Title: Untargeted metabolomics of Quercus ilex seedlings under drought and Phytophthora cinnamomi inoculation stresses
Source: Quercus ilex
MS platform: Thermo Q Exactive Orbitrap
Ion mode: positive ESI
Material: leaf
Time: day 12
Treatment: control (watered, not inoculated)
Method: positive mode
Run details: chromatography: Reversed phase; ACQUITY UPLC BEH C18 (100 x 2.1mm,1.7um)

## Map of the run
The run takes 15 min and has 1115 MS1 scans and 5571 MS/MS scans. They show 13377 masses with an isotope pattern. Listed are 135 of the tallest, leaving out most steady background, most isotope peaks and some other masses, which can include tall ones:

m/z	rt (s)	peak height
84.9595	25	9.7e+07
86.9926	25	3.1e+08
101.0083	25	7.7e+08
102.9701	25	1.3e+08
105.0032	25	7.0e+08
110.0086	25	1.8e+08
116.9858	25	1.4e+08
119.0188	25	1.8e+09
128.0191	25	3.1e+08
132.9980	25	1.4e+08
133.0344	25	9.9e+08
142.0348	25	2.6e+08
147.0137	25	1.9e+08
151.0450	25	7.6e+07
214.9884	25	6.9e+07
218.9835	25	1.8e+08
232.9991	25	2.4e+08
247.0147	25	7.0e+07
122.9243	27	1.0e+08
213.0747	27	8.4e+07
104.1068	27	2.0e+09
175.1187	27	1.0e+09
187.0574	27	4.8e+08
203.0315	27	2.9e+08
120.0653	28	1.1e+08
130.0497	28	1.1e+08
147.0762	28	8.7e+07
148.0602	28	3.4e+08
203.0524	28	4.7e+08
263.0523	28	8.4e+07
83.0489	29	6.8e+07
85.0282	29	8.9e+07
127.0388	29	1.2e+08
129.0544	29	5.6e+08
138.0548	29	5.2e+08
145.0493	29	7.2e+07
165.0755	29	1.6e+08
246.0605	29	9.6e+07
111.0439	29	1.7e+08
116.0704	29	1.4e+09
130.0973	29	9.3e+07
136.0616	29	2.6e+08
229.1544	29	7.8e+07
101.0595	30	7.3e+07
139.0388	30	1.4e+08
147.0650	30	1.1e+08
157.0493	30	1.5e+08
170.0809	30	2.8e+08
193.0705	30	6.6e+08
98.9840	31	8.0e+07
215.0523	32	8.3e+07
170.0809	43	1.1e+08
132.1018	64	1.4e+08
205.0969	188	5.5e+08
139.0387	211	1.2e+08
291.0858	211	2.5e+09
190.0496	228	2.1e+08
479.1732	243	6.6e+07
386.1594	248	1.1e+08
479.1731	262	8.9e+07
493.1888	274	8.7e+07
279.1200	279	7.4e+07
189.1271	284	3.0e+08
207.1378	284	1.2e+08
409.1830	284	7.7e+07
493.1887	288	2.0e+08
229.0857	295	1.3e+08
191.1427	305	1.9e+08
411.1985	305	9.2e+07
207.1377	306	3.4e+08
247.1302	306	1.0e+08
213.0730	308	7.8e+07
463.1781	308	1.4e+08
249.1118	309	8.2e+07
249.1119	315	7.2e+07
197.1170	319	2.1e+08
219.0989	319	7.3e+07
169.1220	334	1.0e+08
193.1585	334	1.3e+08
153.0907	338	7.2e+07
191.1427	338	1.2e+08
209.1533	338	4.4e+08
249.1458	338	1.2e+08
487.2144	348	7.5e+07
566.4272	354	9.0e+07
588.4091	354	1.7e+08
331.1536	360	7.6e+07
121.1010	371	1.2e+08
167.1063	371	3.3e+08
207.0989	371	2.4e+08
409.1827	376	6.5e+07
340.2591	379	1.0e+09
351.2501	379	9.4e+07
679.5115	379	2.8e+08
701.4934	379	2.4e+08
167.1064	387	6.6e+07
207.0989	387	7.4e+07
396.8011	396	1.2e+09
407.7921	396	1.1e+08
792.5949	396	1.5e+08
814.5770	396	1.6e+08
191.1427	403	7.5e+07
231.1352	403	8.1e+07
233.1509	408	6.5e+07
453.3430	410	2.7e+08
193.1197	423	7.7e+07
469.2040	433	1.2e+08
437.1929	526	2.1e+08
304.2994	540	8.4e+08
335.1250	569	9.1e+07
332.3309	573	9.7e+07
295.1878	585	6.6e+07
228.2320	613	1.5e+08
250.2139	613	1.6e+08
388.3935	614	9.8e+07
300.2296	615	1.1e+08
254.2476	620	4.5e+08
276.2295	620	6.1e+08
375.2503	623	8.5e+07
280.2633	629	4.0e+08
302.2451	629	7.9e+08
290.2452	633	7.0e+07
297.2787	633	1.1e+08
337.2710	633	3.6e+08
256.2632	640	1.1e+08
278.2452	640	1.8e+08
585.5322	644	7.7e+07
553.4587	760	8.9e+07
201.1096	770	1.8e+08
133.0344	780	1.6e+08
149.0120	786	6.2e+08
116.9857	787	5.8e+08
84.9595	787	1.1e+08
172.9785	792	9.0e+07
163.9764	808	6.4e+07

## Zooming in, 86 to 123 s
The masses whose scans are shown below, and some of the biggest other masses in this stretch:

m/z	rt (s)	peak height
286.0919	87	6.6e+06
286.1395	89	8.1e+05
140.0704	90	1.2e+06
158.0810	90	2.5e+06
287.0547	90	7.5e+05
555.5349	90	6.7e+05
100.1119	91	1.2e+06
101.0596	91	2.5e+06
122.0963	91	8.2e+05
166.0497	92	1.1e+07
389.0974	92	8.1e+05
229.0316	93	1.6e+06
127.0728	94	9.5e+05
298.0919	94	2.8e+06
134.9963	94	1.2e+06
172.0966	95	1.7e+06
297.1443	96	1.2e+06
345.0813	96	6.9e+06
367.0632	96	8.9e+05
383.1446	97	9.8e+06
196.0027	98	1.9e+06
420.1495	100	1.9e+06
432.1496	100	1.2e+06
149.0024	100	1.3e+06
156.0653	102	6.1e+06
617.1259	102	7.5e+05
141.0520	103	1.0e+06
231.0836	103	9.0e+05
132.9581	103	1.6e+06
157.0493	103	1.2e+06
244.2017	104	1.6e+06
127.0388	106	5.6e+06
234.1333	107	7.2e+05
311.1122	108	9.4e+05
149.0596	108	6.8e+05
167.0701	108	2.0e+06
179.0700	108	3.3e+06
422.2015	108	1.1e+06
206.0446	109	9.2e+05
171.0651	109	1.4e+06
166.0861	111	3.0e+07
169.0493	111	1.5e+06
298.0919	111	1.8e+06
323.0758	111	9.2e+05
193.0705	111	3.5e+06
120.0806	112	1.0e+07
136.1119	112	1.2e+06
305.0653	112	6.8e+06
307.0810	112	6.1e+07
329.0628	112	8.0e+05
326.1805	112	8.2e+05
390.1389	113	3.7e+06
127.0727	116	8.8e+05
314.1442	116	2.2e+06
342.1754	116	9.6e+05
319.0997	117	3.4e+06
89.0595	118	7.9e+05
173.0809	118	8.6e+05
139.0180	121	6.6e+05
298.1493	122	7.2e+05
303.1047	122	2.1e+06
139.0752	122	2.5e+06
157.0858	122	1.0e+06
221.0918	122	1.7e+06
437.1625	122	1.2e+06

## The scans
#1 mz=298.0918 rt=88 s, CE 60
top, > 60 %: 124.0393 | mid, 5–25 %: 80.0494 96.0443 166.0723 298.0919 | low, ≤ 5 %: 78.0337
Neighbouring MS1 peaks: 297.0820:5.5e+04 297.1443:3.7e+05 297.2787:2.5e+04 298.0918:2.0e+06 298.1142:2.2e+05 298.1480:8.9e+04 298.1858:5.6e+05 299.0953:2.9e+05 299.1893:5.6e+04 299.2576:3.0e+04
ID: C13H16NO7+; most likely C13H15NO7 as [M+H]+. No structure assigned. Confidence 0.81.
Ranked candidates for C13H15NO7 [M+H]+: O=C(OC1CC(O)(C(=O)O)CC(O)C1O)c1cccnc1 (in silico) (14%) | not listed (86%)

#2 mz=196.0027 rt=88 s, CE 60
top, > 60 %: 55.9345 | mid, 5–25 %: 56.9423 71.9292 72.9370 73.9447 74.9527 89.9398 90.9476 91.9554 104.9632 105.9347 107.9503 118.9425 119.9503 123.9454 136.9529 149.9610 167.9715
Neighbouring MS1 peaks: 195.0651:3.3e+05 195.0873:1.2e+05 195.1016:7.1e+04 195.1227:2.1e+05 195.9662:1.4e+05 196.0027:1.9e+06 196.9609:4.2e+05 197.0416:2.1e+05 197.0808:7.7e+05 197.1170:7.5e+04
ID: Reads as inorganic or metal-containing ion. Confidence 0.80.

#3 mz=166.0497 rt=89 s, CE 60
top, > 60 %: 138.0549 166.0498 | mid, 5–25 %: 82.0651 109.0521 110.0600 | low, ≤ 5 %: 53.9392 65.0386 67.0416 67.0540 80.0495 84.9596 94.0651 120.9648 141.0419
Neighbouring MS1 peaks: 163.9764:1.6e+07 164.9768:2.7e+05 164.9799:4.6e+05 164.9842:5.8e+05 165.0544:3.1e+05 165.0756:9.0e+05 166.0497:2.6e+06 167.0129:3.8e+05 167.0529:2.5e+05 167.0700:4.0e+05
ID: Losses from the precursor: CO to 138.0549. C8H8NO3+; most likely C8H7NO3 as [M+H]+. No structure assigned. Confidence 0.78.

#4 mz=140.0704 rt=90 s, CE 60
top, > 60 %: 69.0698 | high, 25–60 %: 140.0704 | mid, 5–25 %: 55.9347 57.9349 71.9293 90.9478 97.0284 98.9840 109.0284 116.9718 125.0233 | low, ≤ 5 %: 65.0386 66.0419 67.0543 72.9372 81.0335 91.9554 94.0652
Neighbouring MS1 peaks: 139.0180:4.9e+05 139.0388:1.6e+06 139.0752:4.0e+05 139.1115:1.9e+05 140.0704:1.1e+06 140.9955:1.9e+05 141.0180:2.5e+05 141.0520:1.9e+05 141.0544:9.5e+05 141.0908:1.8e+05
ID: The ion is C7H10NO2+. Confidence 0.96.

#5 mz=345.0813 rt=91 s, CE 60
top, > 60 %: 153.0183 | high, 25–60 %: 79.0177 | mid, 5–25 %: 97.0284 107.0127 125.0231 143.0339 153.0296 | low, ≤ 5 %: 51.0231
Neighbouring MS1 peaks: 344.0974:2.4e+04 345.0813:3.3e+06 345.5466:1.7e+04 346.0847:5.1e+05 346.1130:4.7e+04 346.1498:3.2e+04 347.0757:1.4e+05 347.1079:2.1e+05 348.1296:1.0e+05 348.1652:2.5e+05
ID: Likely Theogallin, O=C(OC1CC(O)(C(=O)O)CC(O)C1O)c1cc(O)c(O)c(O)c1 (C14H16O10, [M+H]+). Confidence 0.72. Likely class: Organooxygen compounds.
Ranked candidates for C14H16O10 [M+H]+: Theogallin, O=C(OC1CC(O)(C(=O)O)CC(O)C1O)c1cc(O)c(O)c(O)c1 (72%) | 4-O-Galloylquinic acid, O=C(OC1C(O)CC(O)(C(=O)O)CC1O)c1cc(O)c(O)c(O)c1 (11%) | O=C(OC1(C(=O)O)CC(O)C(O)C(O)C1)c1cc(O)c(O)c(O)c1 (10%) | O=C(O)C1(O)CC(O)C(O)C(O)(C(=O)c2cc(O)c(O)c(O)c2)C1 (4%) | not listed (3%)

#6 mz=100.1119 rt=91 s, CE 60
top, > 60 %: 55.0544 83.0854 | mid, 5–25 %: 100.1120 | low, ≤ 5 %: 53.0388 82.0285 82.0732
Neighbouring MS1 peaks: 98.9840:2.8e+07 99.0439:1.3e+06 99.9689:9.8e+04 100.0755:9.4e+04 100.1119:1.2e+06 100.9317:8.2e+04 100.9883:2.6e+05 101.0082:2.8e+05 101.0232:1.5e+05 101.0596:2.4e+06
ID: The ion is C6H14N+. Confidence 1.00.

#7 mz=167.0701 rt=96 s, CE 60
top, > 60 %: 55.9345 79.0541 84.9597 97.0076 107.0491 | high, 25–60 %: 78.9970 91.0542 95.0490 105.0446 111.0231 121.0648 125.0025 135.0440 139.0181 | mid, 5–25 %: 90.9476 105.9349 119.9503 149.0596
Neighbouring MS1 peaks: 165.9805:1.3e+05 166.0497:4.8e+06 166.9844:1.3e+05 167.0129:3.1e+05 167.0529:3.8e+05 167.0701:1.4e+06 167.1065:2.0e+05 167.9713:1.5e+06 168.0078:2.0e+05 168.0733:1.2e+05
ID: Losses from the precursor: H2O to 149.0596, CH4O to 135.0440, CH2O2 to 121.0648, C2H4O2 to 107.0491. The ion is C9H11O3+. Some main peaks are unassigned, so the spectrum may be mixed.

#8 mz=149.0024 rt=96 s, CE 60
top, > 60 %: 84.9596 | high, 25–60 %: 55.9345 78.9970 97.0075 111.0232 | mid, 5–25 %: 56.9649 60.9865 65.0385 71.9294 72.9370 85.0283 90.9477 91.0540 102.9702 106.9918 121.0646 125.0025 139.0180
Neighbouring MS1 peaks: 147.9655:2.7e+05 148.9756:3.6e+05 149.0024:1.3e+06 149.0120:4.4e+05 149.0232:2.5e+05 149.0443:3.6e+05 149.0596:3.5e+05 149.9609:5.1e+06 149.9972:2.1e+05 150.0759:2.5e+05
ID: Probably not a sample metabolite as such: calcium adduct ion, CaC5H5N2O+. A better scan would help confirm this. Confidence 0.69. The spectrum may be mixed.

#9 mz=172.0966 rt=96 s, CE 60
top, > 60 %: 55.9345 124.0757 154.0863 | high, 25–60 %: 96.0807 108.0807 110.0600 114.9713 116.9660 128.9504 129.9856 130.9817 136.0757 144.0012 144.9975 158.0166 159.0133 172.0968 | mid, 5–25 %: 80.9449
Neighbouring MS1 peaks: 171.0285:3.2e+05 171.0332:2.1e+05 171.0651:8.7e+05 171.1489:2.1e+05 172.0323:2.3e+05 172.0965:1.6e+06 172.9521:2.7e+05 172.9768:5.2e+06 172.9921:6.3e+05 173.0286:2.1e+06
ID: Losses from the precursor: H2O to 154.0863, 2 H2O to 136.0757, CH2O2 + H2O to 108.0807. C8H14NO3+; most likely C8H13NO3 as [M+H]+. No structure assigned. Some main peaks are unassigned, so the spectrum may be mixed.

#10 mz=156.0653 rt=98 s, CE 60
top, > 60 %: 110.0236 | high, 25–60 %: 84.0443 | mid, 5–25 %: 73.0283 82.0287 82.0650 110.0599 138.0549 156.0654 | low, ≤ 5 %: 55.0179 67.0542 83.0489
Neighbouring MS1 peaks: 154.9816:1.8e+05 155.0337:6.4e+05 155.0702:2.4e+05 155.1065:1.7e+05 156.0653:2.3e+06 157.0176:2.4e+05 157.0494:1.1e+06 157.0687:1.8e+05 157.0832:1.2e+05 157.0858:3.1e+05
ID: C7H10NO3+; most likely C7H9NO3 as [M+H]+. No structure assigned. Confidence 0.87.

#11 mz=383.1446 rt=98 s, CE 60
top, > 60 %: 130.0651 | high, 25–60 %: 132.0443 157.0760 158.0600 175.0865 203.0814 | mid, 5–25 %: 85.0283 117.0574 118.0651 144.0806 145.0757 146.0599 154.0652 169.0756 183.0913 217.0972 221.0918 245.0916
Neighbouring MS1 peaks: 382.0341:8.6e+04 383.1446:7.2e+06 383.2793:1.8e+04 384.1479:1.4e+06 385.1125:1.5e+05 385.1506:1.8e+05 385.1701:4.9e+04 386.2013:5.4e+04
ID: C17H23N2O8+; most likely C17H22N2O8 as [M+H]+. No structure assigned. Confidence 0.90.

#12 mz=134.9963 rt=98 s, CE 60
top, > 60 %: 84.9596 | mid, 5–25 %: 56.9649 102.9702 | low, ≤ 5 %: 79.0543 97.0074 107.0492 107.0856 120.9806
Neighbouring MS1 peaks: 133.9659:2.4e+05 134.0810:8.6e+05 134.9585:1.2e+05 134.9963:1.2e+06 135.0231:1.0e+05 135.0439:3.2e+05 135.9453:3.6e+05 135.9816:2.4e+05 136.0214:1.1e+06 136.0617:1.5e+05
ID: Probably not a sample metabolite as such: calcium adduct ion, CaC2H7O4+. Confidence 0.78.

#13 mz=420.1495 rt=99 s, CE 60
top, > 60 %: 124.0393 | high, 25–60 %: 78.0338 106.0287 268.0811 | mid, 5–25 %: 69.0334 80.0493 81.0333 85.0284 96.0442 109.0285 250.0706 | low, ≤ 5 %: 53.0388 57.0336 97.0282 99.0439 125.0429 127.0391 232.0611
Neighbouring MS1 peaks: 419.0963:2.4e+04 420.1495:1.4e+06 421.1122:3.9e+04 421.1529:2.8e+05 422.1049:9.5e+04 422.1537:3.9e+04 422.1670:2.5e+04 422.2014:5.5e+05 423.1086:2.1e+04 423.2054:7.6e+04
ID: Peaks explained: 268.0811 C12H14NO6+, 124.0393 C6H6NO2+, 106.0287 C6H4NO+, 81.0333 C5H5O+, 78.0338 C5H4N+, 69.0334 C4H5O+. C17H26NO11+; most likely C17H25NO11 as [M+H]+. No structure assigned. Confidence 0.97.
Ranked candidates for C17H25NO11 [M+H]+: O=C(OCC1OC(OCC(O)C(O)C(O)CO)C(O)C(O)C1O)c1cccnc1 (in silico) (16%) | O=C(OCC1OC(OC(C(O)CO)C(O)CO)C(O)C(O)C1O)c1cccnc1 (in silico) (3%) | O=C(OCC1OC(OC(CO)C(O)C(O)CO)C(O)C(O)C1O)c1cccnc1 (in silico) (3%) | not listed (78%)

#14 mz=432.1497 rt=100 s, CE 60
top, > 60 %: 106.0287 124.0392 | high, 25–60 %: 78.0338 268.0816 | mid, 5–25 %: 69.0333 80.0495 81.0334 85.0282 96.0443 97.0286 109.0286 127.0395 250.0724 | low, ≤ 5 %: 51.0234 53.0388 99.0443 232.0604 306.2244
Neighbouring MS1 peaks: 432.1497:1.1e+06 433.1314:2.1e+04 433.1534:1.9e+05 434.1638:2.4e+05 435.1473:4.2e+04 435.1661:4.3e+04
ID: Fragment formulas: 268.0816 C12H14NO6+, 124.0392 C6H6NO2+, 106.0287 C6H4NO+, 78.0338 C5H4N+. The ion is C18H26NO11+. Confidence 1.00.

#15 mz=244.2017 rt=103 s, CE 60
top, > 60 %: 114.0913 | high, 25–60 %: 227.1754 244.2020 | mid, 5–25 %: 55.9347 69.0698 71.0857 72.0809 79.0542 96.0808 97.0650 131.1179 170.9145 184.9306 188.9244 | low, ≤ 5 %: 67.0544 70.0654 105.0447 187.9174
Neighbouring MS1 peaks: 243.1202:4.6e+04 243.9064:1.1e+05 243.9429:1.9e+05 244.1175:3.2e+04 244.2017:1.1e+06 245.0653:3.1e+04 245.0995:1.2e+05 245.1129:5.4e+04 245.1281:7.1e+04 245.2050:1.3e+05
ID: The ion is C12H26N3O2+. Confidence 1.00.

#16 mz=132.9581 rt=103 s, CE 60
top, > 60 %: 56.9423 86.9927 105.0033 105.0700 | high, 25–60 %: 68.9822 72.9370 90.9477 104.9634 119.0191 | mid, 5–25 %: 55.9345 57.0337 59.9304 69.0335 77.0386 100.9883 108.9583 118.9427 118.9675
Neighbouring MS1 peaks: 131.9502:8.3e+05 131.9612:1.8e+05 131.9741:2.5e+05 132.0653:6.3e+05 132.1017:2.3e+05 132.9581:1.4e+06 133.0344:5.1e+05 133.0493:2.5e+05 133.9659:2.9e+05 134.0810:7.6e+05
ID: Probably not a sample metabolite as such: iron adduct ion, FeC2H5O3+. A better scan would help confirm this. Confidence 0.95. The spectrum may be mixed.

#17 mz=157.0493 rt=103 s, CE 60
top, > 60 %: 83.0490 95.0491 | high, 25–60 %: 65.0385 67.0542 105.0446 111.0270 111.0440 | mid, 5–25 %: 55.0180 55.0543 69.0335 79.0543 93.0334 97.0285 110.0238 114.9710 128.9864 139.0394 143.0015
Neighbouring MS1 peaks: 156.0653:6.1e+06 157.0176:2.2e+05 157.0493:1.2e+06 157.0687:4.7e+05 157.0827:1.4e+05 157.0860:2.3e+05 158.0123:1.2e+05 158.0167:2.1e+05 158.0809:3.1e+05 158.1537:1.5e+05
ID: The ion is C7H9O4+. Possibly formed in the source. Confidence 1.00.

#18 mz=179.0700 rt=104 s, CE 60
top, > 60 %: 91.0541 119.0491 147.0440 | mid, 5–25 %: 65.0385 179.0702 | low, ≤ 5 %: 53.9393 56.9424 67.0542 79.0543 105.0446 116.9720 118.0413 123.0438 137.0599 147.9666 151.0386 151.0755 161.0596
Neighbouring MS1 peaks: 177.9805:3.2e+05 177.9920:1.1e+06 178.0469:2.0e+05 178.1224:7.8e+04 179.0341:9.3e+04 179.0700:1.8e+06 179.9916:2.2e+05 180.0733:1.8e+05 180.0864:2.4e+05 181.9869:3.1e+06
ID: The ion is C10H11O3+. Confidence 1.00.

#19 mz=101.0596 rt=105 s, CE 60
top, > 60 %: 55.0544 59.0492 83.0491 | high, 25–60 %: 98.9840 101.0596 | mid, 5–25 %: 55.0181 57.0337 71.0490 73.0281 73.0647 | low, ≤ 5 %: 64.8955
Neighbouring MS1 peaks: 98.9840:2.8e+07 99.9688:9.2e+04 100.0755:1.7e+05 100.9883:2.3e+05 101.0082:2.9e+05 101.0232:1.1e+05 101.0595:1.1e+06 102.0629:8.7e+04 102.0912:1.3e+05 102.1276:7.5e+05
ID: Peaks explained: 83.0491 C5H7O+, 59.0492 C3H7O+, 55.0544 C4H7+. The ion is C5H9O2+. Confidence 1.00.

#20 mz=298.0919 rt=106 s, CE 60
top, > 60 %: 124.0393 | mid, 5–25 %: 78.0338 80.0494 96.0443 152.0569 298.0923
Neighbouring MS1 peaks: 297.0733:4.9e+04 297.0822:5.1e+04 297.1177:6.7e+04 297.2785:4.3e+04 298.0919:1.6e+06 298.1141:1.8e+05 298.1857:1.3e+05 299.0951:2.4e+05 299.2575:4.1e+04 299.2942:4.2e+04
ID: Fragment formulas: 124.0393 C6H6NO2+, 96.0443 C5H6NO+, 80.0494 C5H6N+, 78.0338 C5H4N+. Best ion formula, uncertain: C13H16NO7+. Confidence 0.88.

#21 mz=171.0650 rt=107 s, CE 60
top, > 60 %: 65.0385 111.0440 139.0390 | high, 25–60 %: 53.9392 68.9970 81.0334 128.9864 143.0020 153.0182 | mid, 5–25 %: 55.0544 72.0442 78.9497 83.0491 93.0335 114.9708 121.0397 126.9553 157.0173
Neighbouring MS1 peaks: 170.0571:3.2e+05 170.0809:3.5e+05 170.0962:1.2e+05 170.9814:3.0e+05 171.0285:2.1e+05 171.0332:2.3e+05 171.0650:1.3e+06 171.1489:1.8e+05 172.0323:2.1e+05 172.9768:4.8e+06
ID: Assigned ions: 139.0390 C7H7O3+, 111.0440 C6H7O2+, 81.0334 C5H5O+, 65.0385 C5H5+. C8H11O4+; most likely C8H10O4 as [M+H]+. No structure assigned. Confidence 0.99.

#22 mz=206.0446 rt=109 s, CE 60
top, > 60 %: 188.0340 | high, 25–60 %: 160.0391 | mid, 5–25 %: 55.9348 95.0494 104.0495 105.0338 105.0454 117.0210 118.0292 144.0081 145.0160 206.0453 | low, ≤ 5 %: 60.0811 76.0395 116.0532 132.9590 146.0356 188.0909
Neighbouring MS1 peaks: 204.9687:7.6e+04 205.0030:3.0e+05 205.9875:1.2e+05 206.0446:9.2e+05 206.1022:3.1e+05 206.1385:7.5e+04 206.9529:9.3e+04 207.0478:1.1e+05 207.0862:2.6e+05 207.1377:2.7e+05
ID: Assigned ions: 188.0340 C10H6NO3+, 160.0391 C9H6NO2+. C10H8NO4+; most likely C10H7NO4 as [M+H]+. No structure assigned. Confidence 0.97.

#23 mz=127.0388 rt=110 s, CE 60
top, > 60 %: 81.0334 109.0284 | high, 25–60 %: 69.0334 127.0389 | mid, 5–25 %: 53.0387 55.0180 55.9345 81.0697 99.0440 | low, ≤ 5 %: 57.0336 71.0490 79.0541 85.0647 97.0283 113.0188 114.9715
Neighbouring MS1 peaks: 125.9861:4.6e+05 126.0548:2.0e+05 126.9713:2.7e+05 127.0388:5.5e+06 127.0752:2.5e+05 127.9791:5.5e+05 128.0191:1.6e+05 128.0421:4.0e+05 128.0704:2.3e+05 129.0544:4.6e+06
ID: Fragments: 109.0284 C6H5O2+, 99.0440 C5H7O2+, 81.0334 C5H5O+, 69.0334 C4H5O+, 55.0180 C3H3O+, 53.0387 C4H5+. The ion is C6H7O3+. Confidence 1.00.

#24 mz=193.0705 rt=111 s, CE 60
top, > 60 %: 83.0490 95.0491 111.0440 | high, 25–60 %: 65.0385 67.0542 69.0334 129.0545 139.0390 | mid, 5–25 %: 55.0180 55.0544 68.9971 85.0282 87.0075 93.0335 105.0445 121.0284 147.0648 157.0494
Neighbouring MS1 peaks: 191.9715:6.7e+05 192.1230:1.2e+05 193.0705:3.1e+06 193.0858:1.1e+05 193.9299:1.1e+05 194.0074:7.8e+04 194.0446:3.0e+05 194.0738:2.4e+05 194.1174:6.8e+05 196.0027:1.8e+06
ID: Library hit: Quinic acid; C7H12O6; [M+H]+; O=C(O)C1(O)CC(O)C(O)C(O)C1.

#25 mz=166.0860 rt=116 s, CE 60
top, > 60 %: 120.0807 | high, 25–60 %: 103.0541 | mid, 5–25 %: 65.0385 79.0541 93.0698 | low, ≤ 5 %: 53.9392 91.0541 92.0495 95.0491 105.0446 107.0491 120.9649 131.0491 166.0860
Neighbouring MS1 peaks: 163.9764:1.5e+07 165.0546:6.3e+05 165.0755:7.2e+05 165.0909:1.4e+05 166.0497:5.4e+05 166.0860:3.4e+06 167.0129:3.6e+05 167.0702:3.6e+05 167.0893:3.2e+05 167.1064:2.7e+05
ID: [M+H]+, C9H11NO2, NC(Cc1ccccc1)C(=O)O, Phenylalanine [level 2]

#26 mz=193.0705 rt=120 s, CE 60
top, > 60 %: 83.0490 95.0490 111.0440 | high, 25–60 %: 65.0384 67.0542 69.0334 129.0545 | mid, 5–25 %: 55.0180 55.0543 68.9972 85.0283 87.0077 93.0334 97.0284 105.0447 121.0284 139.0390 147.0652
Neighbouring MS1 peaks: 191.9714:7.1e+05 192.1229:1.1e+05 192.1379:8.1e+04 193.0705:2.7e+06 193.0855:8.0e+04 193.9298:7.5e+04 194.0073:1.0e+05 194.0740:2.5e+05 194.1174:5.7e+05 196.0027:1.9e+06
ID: Peaks explained: 111.0440 C6H7O2+, 95.0490 C6H7O+, 83.0490 C5H7O+. Level 2: Quinic acid | C7H12O6 | [M+H]+ | O=C(O)C1(O)CC(O)C(O)C(O)C1

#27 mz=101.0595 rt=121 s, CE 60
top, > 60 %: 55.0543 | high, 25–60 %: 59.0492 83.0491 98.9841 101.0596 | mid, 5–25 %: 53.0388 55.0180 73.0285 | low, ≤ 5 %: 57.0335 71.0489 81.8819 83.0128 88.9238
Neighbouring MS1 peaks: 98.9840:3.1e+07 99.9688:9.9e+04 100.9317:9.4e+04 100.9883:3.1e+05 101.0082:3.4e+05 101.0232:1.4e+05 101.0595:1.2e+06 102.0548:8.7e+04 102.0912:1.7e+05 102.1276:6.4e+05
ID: C5H9O2+; most likely C5H8O2 as [M+H]+. No structure assigned. Confidence 0.95. Likely class: Lactones.
Ranked candidates for C5H8O2 [M+H]+: 5-valerolactone, O=C1CCCCO1 (47%) | pent-2-enoic acid, CCC=CC(=O)O (9%) | 4-ethyloxetan-2-one, CCC1CC(=O)O1 (5%) | not listed (39%)

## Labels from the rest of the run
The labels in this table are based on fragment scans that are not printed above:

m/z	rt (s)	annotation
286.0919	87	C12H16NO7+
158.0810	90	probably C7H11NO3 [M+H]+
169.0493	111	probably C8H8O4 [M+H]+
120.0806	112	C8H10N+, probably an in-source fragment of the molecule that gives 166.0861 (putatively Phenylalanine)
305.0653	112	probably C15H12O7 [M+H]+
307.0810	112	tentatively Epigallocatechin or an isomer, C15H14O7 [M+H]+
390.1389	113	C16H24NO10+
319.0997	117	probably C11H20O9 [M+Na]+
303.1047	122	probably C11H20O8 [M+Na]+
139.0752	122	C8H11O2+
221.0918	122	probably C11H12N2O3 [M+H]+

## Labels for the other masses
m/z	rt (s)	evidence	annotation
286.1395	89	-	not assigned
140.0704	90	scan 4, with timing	probably [M+H-H2O]+ of the molecule that gives 158.0810 (C7H11NO3)
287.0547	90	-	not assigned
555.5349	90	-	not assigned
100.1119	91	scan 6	C6H14N+
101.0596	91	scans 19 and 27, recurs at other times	probably C5H8O2 [M+H]+ (perhaps background, or a peak's tail)
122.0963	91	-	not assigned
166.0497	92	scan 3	probably C8H7NO3 [M+H]+
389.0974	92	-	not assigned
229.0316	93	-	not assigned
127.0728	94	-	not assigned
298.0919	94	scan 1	probably C13H15NO7 [M+H]+
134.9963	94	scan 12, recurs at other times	probably a calcium adduct ion (perhaps background, or a peak's tail)
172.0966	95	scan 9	probably C8H13NO3 [M+H]+ (the spectrum may be mixed)
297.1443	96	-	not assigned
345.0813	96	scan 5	likely Theogallin, C14H16O10 [M+H]+
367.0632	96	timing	probably [M+Na]+ of the molecule that gives 345.0813 (likely Theogallin)
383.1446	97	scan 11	probably C17H22N2O8 [M+H]+
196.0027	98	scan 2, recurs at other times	probably an inorganic or metal-containing ion (perhaps background, or a peak's tail)
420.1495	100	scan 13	probably C17H25NO11 [M+H]+
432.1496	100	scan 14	C18H26NO11+
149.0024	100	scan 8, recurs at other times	probably a calcium adduct ion (perhaps background, or a peak's tail)
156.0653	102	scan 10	probably C7H9NO3 [M+H]+
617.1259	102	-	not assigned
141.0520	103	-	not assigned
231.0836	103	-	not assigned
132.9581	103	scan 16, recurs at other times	probably an iron adduct ion (perhaps background, or a peak's tail)
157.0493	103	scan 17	C7H9O4+
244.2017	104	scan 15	C12H26N3O2+
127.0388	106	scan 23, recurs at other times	C6H7O3+ (perhaps background, or a peak's tail)
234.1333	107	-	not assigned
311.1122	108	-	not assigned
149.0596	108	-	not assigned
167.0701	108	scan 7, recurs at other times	probably C9H11O3+ (the spectrum may be mixed) (perhaps background, or a peak's tail)
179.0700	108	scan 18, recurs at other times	C10H11O3+ (perhaps background, or a peak's tail)
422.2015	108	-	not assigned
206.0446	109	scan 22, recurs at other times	probably C10H7NO4 [M+H]+ (perhaps background, or a peak's tail)
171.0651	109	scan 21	probably C8H10O4 [M+H]+
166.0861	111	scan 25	putatively Phenylalanine, C9H11NO2 [M+H]+
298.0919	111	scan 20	tentatively C13H16NO7+
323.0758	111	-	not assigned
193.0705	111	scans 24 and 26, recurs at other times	putatively Quinic acid, C7H12O6 [M+H]+ (perhaps background, or a peak's tail)
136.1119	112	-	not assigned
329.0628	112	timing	probably [M+Na]+ of the molecule that gives 307.0810 (tentatively Epigallocatechin or an isomer)
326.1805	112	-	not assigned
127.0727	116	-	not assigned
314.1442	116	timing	probably [M+NH4]+ of the molecule that gives 319.0997 (C11H20O9)
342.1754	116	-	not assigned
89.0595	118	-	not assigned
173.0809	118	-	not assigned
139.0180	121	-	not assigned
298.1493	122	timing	probably [M+NH4]+ of the molecule that gives 303.1047 (C11H20O8)
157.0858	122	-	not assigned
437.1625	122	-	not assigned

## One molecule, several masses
- At 90 s, 2 masses probably come from one molecule, C7H11NO3: 158.0810 [M+H]+ and 140.0704 [M+H-H2O]+.
- At 96 s, 2 masses probably come from one molecule, likely Theogallin (C14H16O10): 345.0813 [M+H]+ and 367.0632 [M+Na]+.
- At 111 s, 2 masses probably come from one molecule, putatively Phenylalanine (C9H11NO2): 166.0861 [M+H]+ and 120.0806 fragment.
- At 112 s, 2 masses probably come from one molecule, tentatively Epigallocatechin or an isomer (C15H14O7): 307.0810 [M+H]+ and 329.0628 [M+Na]+.
- At 117 s, 2 masses probably come from one molecule, C11H20O9: 319.0997 [M+Na]+ and 314.1442 [M+NH4]+.
- At 122 s, 2 masses probably come from one molecule, C11H20O8: 303.1047 [M+Na]+ and 298.1493 [M+NH4]+.